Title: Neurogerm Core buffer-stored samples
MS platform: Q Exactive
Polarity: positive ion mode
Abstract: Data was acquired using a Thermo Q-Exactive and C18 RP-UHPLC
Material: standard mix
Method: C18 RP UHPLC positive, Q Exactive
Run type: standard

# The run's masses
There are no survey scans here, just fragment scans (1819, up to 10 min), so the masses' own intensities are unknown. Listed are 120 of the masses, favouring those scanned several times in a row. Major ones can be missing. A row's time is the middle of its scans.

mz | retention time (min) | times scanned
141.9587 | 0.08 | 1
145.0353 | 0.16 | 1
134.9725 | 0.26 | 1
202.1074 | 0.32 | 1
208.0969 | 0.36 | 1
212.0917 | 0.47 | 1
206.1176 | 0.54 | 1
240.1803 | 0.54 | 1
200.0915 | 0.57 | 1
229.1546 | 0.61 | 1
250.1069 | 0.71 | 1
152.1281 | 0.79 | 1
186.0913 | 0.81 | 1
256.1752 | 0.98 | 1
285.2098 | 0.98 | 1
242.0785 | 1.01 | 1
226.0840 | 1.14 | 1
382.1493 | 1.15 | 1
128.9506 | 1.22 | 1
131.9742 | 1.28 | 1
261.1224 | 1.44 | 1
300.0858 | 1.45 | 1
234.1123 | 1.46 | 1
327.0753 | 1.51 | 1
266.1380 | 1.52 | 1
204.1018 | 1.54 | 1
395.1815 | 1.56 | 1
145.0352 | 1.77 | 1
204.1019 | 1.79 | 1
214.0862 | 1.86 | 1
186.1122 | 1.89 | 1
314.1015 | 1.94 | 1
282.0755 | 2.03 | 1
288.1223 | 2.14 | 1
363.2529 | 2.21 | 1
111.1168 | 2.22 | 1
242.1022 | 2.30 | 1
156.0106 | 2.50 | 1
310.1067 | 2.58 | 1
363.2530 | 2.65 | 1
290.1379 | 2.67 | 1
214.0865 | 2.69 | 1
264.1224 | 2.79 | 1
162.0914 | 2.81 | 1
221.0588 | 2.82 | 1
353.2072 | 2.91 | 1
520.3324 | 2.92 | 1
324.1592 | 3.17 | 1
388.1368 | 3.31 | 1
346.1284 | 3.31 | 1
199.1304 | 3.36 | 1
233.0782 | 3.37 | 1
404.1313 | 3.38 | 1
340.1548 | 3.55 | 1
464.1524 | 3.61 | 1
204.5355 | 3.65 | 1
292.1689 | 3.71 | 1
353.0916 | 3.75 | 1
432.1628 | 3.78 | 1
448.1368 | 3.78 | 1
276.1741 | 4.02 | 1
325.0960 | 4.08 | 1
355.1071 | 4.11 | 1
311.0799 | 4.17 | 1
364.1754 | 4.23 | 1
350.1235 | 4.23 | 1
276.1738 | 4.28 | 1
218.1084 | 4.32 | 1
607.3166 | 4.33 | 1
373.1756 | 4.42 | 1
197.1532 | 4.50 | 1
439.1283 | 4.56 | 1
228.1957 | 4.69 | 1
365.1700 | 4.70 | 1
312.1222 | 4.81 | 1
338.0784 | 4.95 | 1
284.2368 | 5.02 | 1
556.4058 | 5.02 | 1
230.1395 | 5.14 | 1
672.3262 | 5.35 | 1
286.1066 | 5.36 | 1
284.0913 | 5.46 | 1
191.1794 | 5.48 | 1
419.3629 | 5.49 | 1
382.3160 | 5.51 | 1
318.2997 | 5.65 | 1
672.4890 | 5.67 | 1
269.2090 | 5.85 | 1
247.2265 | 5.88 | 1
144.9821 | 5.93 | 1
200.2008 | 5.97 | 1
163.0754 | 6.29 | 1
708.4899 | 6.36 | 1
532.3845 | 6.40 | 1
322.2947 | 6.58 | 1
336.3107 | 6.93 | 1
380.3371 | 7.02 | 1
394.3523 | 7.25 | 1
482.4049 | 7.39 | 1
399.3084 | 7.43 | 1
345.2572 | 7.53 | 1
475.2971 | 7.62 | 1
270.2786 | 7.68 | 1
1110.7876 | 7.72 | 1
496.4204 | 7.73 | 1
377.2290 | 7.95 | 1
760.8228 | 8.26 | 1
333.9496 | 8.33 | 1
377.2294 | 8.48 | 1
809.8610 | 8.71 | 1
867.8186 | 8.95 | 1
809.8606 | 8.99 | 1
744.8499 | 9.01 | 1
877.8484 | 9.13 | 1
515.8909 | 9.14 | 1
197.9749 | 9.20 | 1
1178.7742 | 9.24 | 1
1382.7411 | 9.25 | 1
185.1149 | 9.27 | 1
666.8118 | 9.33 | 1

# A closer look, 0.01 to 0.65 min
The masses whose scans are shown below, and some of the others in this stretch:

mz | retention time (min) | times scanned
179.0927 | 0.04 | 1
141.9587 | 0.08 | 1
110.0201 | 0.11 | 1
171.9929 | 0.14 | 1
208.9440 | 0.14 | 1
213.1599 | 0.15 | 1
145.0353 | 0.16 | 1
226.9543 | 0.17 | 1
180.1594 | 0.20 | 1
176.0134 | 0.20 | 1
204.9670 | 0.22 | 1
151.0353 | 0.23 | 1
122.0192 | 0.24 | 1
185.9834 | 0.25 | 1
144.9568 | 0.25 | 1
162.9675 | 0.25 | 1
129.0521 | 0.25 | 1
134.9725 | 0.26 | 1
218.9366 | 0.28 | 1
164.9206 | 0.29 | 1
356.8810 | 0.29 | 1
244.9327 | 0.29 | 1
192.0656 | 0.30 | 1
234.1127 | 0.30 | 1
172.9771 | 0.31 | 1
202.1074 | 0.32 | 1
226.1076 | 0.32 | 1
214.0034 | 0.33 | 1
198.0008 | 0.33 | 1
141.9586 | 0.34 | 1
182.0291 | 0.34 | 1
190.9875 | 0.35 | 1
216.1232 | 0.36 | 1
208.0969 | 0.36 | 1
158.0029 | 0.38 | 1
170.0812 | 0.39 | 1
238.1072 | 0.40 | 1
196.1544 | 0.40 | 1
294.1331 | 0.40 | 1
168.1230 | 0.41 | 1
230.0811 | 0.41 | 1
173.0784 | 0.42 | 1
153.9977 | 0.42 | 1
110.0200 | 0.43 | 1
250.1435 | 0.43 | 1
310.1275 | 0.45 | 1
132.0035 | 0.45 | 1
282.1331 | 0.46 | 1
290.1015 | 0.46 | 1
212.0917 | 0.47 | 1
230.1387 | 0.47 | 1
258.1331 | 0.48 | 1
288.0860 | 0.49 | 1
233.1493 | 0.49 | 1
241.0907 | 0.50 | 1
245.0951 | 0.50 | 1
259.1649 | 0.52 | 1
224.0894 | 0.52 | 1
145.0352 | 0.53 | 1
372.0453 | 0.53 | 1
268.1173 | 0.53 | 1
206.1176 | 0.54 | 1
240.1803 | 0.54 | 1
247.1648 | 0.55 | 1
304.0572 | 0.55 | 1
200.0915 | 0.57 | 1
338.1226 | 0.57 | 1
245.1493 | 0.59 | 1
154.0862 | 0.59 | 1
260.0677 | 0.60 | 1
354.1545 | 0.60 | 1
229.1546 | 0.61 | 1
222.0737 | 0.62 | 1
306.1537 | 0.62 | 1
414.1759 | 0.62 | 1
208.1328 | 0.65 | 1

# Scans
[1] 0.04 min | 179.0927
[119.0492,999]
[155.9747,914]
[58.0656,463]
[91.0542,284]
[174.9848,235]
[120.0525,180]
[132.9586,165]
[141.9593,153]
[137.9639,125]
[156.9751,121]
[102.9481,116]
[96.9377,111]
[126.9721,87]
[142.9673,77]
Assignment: Composition C8H11N4O+; not identified further. This scan alone may not settle the call.

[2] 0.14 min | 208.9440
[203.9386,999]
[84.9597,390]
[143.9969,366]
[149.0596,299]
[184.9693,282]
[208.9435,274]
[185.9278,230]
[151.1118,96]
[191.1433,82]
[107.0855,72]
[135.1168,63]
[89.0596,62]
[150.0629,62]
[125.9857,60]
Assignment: Likely inorganic or metal-containing ion. Estimated probability 0.80.

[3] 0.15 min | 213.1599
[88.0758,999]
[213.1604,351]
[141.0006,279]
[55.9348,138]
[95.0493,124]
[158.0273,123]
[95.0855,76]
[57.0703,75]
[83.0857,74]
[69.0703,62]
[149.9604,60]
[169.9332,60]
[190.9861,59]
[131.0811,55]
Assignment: C11H21N2O2+; most likely C11H20N2O2 as [M+H]+. No structure assigned. Estimated probability 0.95.
Peak assignments: 57.0703 = C4H9+; 69.0703 = C5H9+; 83.0857 = C6H11+; 88.0758 = C4H10NO+; 95.0493 = C6H7O+; 95.0855 = C7H11+; 131.0811 = C5H11N2O2+ (loss of C6H10); 213.1604 = precursor
Possible structures for C11H20N2O2 [M+H]+ (probability): N-cyclohexylmorpholine-4-carboxamide, O=C(NC1CCCCC1)N1CCOCC1: 0.23; something else: 0.77

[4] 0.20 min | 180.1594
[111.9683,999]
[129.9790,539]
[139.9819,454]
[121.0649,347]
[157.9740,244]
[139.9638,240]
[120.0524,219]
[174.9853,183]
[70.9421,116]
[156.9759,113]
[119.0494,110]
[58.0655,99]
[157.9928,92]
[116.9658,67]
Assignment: Unassigned.

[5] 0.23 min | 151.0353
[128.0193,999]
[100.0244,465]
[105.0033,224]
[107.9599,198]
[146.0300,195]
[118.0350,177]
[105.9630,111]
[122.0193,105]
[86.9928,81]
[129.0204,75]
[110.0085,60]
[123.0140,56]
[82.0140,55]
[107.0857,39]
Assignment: Probably not a sample metabolite as such: magnesium adduct ion, MgC5H7N2O2+. Estimated probability 0.79.

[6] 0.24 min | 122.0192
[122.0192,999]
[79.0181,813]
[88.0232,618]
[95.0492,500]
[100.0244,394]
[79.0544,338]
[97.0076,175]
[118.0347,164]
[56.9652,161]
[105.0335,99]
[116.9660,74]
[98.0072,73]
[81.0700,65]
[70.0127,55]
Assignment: Unknown.

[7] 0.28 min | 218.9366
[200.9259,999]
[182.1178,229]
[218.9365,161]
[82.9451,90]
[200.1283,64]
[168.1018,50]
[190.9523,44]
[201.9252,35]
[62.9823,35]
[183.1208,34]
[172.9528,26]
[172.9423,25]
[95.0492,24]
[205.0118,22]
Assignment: Ranked ion formulas (unconfirmed): C4H6Cl2O4P+, score 0.16. Losses from the precursor: H2O to 200.9259.

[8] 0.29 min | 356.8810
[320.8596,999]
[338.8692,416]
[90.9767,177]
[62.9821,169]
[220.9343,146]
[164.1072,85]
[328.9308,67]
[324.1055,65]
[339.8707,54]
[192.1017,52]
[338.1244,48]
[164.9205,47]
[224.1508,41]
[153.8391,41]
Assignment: Likely inorganic or metal-containing ion. Estimated probability 0.80.

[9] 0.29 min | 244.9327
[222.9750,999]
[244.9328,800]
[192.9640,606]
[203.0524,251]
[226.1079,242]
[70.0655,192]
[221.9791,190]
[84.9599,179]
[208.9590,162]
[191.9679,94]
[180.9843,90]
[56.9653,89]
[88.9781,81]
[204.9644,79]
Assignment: Likely inorganic or metal-containing ion. Estimated probability 0.80.

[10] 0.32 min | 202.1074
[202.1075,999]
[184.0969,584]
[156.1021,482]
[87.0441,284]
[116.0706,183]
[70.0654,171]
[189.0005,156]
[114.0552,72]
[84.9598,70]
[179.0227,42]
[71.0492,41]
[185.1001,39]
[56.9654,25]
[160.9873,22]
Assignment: C9H16NO4+; most likely C9H15NO4 as [M+H]+. No structure assigned. Estimated probability 0.94.
Peak assignments: 70.0654 = C4H8N+; 71.0492 = C4H7O+; 87.0441 = C4H7O2+; 114.0552 = C5H8NO2+ (loss of C4H8O2); 116.0706 = C5H10NO2+ (loss of C4H6O2); 156.1021 = C8H14NO2+ (loss of CH2O2); 184.0969 = C9H14NO3+ (loss of H2O); 202.1075 = precursor
Possible structures for C9H15NO4 [M+H]+ (probability): 1-(4-hydroxybutanoyl)pyrrolidine-2-carboxylic acid, O=C(O)C1CCCN1C(=O)CCCO: 0.20; 4-(pyrrolidine-2-carbonyloxy)butanoic acid, O=C(O)CCCOC(=O)C1CCCN1: 0.13; 1-(3-carboxypropyl)pyrrolidine-2-carboxylic acid, O=C(O)CCCN1CCCC1C(=O)O: 0.09; something else: 0.58

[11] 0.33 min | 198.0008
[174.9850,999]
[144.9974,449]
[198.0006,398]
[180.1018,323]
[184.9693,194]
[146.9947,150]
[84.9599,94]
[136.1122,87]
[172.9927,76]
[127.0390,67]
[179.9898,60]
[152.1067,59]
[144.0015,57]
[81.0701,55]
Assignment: Unassigned.

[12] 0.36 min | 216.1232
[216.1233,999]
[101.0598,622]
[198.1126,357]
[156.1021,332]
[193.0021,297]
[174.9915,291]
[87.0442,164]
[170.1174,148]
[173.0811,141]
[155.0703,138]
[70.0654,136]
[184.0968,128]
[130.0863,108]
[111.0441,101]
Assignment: C10H18NO4+; most likely C10H17NO4 as [M+H]+. No structure assigned. Estimated probability 0.96.
Peak assignments: 70.0654 = C4H8N+; 87.0442 = C4H7O2+; 101.0598 = C5H9O2+; 111.0441 = C6H7O2+; 130.0863 = C6H12NO2+ (loss of C4H6O2); 155.0703 = C8H11O3+ (loss of C2H7NO); 156.1021 = C8H14NO2+ (loss of C2H4O2); 170.1174 = C9H16NO2+ (loss of CH2O2); 173.0811 = C8H13O4+ (loss of C2H5N); 184.0968 = C9H14NO3+ (loss of CH4O); 198.1126 = C10H16NO3+ (loss of H2O); 216.1233 = precursor

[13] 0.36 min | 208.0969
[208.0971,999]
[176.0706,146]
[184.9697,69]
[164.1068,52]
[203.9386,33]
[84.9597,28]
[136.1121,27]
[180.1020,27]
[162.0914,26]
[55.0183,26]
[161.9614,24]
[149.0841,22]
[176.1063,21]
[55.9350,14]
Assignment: C11H14NO3+; most likely C11H13NO3 as [M+H]+. No structure assigned. Estimated probability 0.82.
Peak assignments: 55.0183 = C3H3O+; 136.1121 = C9H14N+ (loss of C2O3); 149.0841 = C9H11NO+•; 162.0914 = C10H12NO+ (loss of CH2O2); 164.1068 = C10H14NO+ (loss of CO2); 176.0706 = C10H10NO2+ (loss of CH4O); 180.1020 = C10H14NO2+ (loss of CO); 208.0971 = precursor

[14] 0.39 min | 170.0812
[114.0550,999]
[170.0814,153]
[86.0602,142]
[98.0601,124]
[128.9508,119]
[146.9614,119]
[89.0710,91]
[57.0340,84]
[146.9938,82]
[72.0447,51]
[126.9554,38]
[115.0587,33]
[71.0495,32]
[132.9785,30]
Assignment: Composition C8H12NO3+; not identified further. Estimated probability 0.99.
Peak assignments: 57.0340 = C3H5O+; 72.0447 = C3H6NO+ (loss of C5H6O2); 86.0602 = C4H8NO+ (loss of C4H4O2); 98.0601 = C5H8NO+ (loss of C3H4O2); 114.0550 = C5H8NO2+ (loss of C3H4O); 170.0814 = precursor

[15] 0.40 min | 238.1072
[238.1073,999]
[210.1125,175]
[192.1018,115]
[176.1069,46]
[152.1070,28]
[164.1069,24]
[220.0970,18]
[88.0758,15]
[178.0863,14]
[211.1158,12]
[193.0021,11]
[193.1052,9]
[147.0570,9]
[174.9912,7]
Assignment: C12H16NO4+; most likely C12H15NO4 as [M+H]+. No structure assigned. Estimated probability 0.76.
Peak assignments: 88.0758 = C4H10NO+; 152.1070 = C9H14NO+ (loss of C3H2O3); 164.1069 = C10H14NO+ (loss of C2H2O3); 176.1069 = C11H14NO+ (loss of CH2O3); 178.0863 = C10H12NO2+ (loss of C2H4O2); 192.1018 = C11H14NO2+ (loss of CH2O2); 210.1125 = C11H16NO3+ (loss of CO); 220.0970 = C12H14NO3+ (loss of H2O); 238.1073 = precursor

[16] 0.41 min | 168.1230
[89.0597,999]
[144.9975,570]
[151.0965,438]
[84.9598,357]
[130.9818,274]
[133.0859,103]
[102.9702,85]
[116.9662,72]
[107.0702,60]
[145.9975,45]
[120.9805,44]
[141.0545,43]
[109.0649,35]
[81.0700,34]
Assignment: Tentatively Triethylene glycol, OCCOCCOCCO (C6H14O4, [M+NH4]+). Estimated probability 0.68.
Peak assignments: 89.0597 = C4H9O2+; 107.0702 = C4H11O3+ (loss of C2H7NO); 133.0859 = C6H13O3+ (loss of H2O + NH3); 151.0965 = C6H15O4+ (loss of NH3)
Possible structures for C6H14O4 [M+NH4]+ (probability): Triethylene glycol, OCCOCCOCCO: 0.68; something else: 0.32

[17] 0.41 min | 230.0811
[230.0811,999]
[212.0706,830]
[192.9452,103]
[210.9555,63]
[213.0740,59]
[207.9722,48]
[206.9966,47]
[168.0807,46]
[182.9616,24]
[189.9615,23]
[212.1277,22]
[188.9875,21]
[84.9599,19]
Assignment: C13H12NO3+; most likely C13H11NO3 as [M+H]+. No structure assigned. Estimated probability 0.93.
Peak assignments: 168.0807 = C12H10N+ (loss of CH2O3); 212.0706 = C13H10NO2+ (loss of H2O); 230.0811 = precursor

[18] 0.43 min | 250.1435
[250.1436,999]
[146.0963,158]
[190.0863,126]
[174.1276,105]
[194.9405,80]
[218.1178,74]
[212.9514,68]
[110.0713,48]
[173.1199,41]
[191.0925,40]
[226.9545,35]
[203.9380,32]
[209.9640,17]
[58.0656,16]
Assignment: Ion formula probably C14H20NO3+. This spectrum alone may not be enough to confirm it. Estimated probability 0.72.
Peak assignments: 58.0656 = C3H8N+; 146.0963 = C10H12N+; 173.1199 = C12H15N+•; 174.1276 = C12H16N+ (loss of C2H4O3); 190.0863 = C11H12NO2+ (loss of C3H8O); 218.1178 = C13H16NO2+ (loss of CH4O); 250.1436 = precursor

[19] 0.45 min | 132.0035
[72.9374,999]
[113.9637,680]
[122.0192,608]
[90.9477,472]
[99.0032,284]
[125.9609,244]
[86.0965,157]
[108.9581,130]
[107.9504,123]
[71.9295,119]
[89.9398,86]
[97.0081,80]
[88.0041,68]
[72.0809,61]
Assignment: Not annotated.

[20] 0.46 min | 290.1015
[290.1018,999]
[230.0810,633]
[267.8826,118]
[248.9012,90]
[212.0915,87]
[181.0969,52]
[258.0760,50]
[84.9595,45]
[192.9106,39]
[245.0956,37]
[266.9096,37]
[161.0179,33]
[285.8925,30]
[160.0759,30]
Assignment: Ranked ion formulas (unconfirmed): C15H16NO5+, score 0.71. The first would be C15H15NO5 as [M+H]+. If C15H16NO5+: peaks explained: 258.0760 C14H12NO4+, 230.0810 C13H12NO3+, 160.0759 C10H10NO+. Losses from the precursor: C2H4O2 to 230.0810.

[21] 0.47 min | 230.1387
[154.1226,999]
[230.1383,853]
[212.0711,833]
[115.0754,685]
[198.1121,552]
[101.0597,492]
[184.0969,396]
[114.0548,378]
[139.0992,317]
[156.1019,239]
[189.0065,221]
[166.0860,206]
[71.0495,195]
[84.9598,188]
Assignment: Composition C11H20NO4+; not identified further. Estimated probability 0.99.
Peak assignments: 71.0495 = C4H7O+; 101.0597 = C5H9O2+; 114.0548 = C5H8NO2+; 115.0754 = C6H11O2+; 154.1226 = C9H16NO+ (loss of C2H4O3); 156.1019 = C8H14NO2+ (loss of C3H6O2); 166.0860 = C9H12NO2+; 184.0969 = C9H14NO3+ (loss of C2H6O); 198.1121 = C10H16NO3+ (loss of CH4O); 230.1383 = precursor

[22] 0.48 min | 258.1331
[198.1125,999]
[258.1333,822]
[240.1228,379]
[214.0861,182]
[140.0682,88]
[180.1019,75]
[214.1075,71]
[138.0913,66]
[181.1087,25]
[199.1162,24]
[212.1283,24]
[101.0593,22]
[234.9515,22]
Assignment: C12H20NO5+; most likely C12H19NO5 as [M+H]+. No structure assigned. Estimated probability 0.73.
Peak assignments: 138.0913 = C8H12NO+; 180.1019 = C10H14NO2+ (loss of C2H6O3); 198.1125 = C10H16NO3+ (loss of C2H4O2); 214.1075 = C10H16NO4+ (loss of C2H4O); 240.1228 = C12H18NO4+ (loss of H2O); 258.1333 = precursor

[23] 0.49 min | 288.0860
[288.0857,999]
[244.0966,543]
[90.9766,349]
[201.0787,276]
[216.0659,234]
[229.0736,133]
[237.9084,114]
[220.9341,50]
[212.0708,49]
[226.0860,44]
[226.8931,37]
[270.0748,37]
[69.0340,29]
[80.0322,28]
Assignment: Composition C15H14NO5+; not identified further. Estimated probability 0.95.
Peak assignments: 69.0340 = C4H5O+; 201.0787 = C12H11NO2+•; 212.0708 = C13H10NO2+ (loss of C2H4O3); 216.0659 = C12H10NO3+ (loss of C3H4O2); 226.0860 = C14H12NO2+ (loss of CH2O3); 229.0736 = C13H11NO3+•; 244.0966 = C14H14NO3+ (loss of CO2); 270.0748 = C15H12NO4+ (loss of H2O); 288.0857 = precursor

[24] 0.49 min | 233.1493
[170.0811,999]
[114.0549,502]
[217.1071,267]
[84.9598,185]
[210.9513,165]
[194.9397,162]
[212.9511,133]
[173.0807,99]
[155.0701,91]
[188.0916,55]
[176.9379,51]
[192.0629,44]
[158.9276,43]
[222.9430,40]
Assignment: Composition C10H21N2O4+; not identified further. Estimated probability 0.97.
Peak assignments: 114.0549 = C5H8NO2+; 155.0701 = C8H11O3+; 170.0811 = C8H12NO3+; 173.0807 = C8H13O4+ (loss of C2H8N2); 188.0916 = C8H14NO4+ (loss of C2H7N)

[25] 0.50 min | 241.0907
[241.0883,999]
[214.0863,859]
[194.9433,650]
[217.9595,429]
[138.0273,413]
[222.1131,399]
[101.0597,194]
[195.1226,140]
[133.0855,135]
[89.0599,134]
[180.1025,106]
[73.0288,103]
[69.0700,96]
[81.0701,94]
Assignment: Fragments with one fitting formula: 89.0599 C4H9O2+, 81.0701 C6H9+, 73.0288 C3H5O2+, 69.0700 C5H9+. Commonly read as 89.0599 (polyethylene glycol unit), though other structures fit.

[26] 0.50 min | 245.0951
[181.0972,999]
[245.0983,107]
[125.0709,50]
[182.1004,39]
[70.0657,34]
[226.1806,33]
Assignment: Tentatively Cyclo(L-Pro-OMet), C[S+]([O-])CCC1NC(=O)C2CCCN2C1=O or a related isomer (C10H16N2O3S, [M+H]+). Estimated probability 0.62.
Peak assignments: 125.0709 = C6H9N2O+; 181.0972 = C9H13N2O2+ (loss of CH4OS); 245.0983 = precursor

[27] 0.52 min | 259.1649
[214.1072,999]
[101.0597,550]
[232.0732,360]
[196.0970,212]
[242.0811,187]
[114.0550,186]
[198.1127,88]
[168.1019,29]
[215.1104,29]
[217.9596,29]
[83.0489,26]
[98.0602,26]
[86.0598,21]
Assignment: Composition C12H23N2O4+; not identified further. Estimated probability 0.99.
Peak assignments: 101.0597 = C5H9O2+; 114.0550 = C5H8NO2+; 196.0970 = C10H14NO3+; 198.1127 = C10H16NO3+ (loss of C2H7NO); 214.1072 = C10H16NO4+ (loss of C2H7N)

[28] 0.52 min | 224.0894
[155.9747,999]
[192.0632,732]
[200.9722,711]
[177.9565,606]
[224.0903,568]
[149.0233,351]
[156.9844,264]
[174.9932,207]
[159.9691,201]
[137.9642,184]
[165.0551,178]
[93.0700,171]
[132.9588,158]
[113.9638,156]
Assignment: Ion formula probably C9H15NNaO4+. This ion alone may not settle the call. Much of the strong signal is not assigned to this ion.

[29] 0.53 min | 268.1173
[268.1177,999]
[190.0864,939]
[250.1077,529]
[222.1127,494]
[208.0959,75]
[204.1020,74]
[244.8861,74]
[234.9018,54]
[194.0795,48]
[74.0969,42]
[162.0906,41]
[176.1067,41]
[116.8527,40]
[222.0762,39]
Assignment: C13H18NO5+; most likely C13H17NO5 as [M+H]+. No structure assigned. Estimated probability 0.95.
Peak assignments: 74.0969 = C4H12N+; 162.0906 = C10H12NO+; 176.1067 = C11H14NO+ (loss of C2H4O4); 190.0864 = C11H12NO2+ (loss of C2H6O3); 204.1020 = C12H14NO2+ (loss of CH2O2 + H2O); 208.0959 = C11H14NO3+ (loss of C2H4O2); 222.0762 = C11H12NO4+ (loss of C2H6O); 222.1127 = C12H16NO3+ (loss of CH2O2); 250.1077 = C13H16NO4+ (loss of H2O); 268.1177 = precursor

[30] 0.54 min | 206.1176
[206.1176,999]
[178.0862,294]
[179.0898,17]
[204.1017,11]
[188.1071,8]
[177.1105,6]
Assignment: Ion formula probably C12H16NO2+. Estimated probability 0.68.
Peak assignments: 178.0862 = C10H12NO2+ (loss of C2H4); 206.1176 = precursor

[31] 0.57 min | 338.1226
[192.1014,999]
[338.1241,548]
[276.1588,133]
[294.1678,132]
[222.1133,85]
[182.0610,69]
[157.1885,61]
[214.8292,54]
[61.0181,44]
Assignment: Ranked ion formulas (unconfirmed): C16H20NO7+, score 0.42.

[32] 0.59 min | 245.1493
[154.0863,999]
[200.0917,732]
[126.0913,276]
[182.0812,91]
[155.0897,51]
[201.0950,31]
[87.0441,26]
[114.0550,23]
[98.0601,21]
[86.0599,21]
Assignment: Composition C11H21N2O4+; not identified further. Estimated probability 0.99.
Peak assignments: 126.0913 = C7H12NO+; 154.0863 = C8H12NO2+ (loss of C3H9NO2); 182.0812 = C9H12NO3+; 200.0917 = C9H14NO4+ (loss of C2H7N)

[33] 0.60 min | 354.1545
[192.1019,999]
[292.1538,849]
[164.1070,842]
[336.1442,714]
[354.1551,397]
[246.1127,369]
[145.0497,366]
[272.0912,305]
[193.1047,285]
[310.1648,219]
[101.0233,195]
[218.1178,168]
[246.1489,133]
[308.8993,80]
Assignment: C17H24NO7+; most likely C17H23NO7 as [M+H]+. No structure assigned. Estimated probability 0.97.
Peak assignments: 101.0233 = C4H5O3+; 145.0497 = C6H9O4+; 164.1070 = C10H14NO+; 192.1019 = C11H14NO2+; 218.1178 = C13H16NO2+; 246.1127 = C14H16NO3+; 246.1489 = C15H20NO2+; 272.0912 = C15H14NO4+; 292.1538 = C16H22NO4+ (loss of CH2O3); 310.1648 = C16H24NO5+ (loss of CO2); 336.1442 = C17H22NO6+ (loss of H2O); 354.1551 = precursor

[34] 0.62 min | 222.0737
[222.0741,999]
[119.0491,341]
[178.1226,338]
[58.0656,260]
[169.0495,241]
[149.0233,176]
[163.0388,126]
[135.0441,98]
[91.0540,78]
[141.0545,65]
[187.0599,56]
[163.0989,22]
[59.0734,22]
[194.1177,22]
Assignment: Ion formula probably C9H13NNaO4+. This ion alone may not settle the call. Estimated probability 0.68.
Peak assignments: 58.0656 = C3H8N+; 91.0540 = C7H7+; 119.0491 = C8H7O+; 135.0441 = C8H7O2+; 141.0545 = C7H9O3+ (loss of C2H4NNaO); 149.0233 = C8H5O3+; 163.0388 = C9H7O3+; 169.0495 = C8H9O4+ (loss of CH4NNa); 222.0741 = precursor

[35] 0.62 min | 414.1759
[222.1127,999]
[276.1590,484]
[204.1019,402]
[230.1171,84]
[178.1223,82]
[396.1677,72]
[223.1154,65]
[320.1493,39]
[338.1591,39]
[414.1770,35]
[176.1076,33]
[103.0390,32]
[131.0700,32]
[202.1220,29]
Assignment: Composition C19H28NO9+; not identified further. Estimated probability 0.97.
Peak assignments: 178.1223 = C11H16NO+; 204.1019 = C12H14NO2+; 222.1127 = C12H16NO3+; 230.1171 = C14H16NO2+; 276.1590 = C16H22NO3+; 396.1677 = C19H26NO8+ (loss of H2O); 414.1770 = precursor

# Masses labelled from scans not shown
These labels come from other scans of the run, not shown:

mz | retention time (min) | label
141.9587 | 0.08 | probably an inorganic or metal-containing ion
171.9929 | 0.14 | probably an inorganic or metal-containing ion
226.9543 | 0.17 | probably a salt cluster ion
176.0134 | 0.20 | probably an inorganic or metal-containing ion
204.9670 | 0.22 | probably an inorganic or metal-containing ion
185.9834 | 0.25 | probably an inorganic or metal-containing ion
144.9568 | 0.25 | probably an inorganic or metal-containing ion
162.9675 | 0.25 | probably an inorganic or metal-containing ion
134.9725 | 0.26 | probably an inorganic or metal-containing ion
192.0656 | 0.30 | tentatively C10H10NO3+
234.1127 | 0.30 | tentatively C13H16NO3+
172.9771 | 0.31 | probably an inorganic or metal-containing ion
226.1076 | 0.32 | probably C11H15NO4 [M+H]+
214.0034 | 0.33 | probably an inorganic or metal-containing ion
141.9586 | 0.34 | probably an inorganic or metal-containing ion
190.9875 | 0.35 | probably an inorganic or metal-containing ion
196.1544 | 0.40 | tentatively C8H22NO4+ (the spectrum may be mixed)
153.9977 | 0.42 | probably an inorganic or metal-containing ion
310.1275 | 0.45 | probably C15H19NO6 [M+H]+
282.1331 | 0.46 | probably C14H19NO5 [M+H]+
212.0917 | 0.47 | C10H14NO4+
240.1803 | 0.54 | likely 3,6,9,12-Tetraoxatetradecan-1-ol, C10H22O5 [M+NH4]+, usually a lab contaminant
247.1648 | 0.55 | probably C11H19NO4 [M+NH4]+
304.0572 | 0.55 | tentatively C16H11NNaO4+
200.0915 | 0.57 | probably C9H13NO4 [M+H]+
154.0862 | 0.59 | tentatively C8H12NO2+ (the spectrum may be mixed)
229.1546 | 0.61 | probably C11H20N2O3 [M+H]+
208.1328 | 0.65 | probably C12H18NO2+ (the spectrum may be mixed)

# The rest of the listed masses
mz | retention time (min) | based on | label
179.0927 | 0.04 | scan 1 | probably C8H11N4O+
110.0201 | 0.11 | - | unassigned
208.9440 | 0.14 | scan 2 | probably an inorganic or metal-containing ion
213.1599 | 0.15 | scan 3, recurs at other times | probably C11H20N2O2 [M+H]+ (perhaps background, or a peak's tail)
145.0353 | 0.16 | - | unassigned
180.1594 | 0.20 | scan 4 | unassigned
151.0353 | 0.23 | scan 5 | probably a magnesium adduct ion
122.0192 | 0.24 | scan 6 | unassigned
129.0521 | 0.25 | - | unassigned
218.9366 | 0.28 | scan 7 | unassigned
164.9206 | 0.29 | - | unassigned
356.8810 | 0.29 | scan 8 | probably an inorganic or metal-containing ion
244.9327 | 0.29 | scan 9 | probably an inorganic or metal-containing ion
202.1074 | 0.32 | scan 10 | probably C9H15NO4 [M+H]+
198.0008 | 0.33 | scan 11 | unassigned
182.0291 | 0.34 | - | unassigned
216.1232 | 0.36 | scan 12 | probably C10H17NO4 [M+H]+
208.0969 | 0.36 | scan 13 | probably C11H13NO3 [M+H]+
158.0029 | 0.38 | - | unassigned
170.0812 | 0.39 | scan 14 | C8H12NO3+
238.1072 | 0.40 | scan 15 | probably C12H15NO4 [M+H]+
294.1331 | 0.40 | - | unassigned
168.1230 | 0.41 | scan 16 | tentatively Triethylene glycol, C6H14O4 [M+NH4]+, usually a lab contaminant
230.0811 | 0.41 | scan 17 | probably C13H11NO3 [M+H]+
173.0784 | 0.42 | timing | probably [M+Na]+ of the molecule that gives 168.1230 (tentatively Triethylene glycol), usually a lab contaminant
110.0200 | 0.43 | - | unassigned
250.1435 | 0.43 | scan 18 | tentatively C14H20NO3+
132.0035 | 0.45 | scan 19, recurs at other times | unassigned (perhaps background, or a peak's tail)
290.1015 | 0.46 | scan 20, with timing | probably [M+Na]+ of the molecule that gives 268.1173 (C13H17NO5)
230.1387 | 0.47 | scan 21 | C11H20NO4+
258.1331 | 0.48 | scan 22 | probably C12H19NO5 [M+H]+
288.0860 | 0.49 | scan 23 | C15H14NO5+
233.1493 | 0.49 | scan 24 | C10H21N2O4+
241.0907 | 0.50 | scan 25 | unassigned
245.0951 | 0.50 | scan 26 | tentatively Cyclo(L-Pro-OMet) or an isomer, C10H16N2O3S [M+H]+
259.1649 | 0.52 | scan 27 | C12H23N2O4+
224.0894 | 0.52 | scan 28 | tentatively C9H15NNaO4+ (the spectrum may be mixed)
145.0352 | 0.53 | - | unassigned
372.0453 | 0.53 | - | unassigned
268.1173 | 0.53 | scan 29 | probably C13H17NO5 [M+H]+
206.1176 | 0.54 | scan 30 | tentatively C12H16NO2+
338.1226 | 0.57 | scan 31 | unassigned
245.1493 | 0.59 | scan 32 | C11H21N2O4+
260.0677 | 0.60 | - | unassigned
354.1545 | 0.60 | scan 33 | probably C17H23NO7 [M+H]+
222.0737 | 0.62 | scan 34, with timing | probably [M+Na]+ of the molecule that gives 200.0915 (C9H13NO4)
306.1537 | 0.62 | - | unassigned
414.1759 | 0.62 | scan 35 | C19H28NO9+

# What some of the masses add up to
- At 0.41 min, 2 masses probably come from one molecule, tentatively Triethylene glycol (C6H14O4), usually a lab contaminant: 168.1230 [M+NH4]+ and 173.0784 [M+Na]+.
- At 0.53 min, 2 masses probably come from one molecule, C13H17NO5: 268.1173 [M+H]+ and 290.1015 [M+Na]+.
- At 0.57 min, 2 masses probably come from one molecule, C9H13NO4: 200.0915 [M+H]+ and 222.0737 [M+Na]+.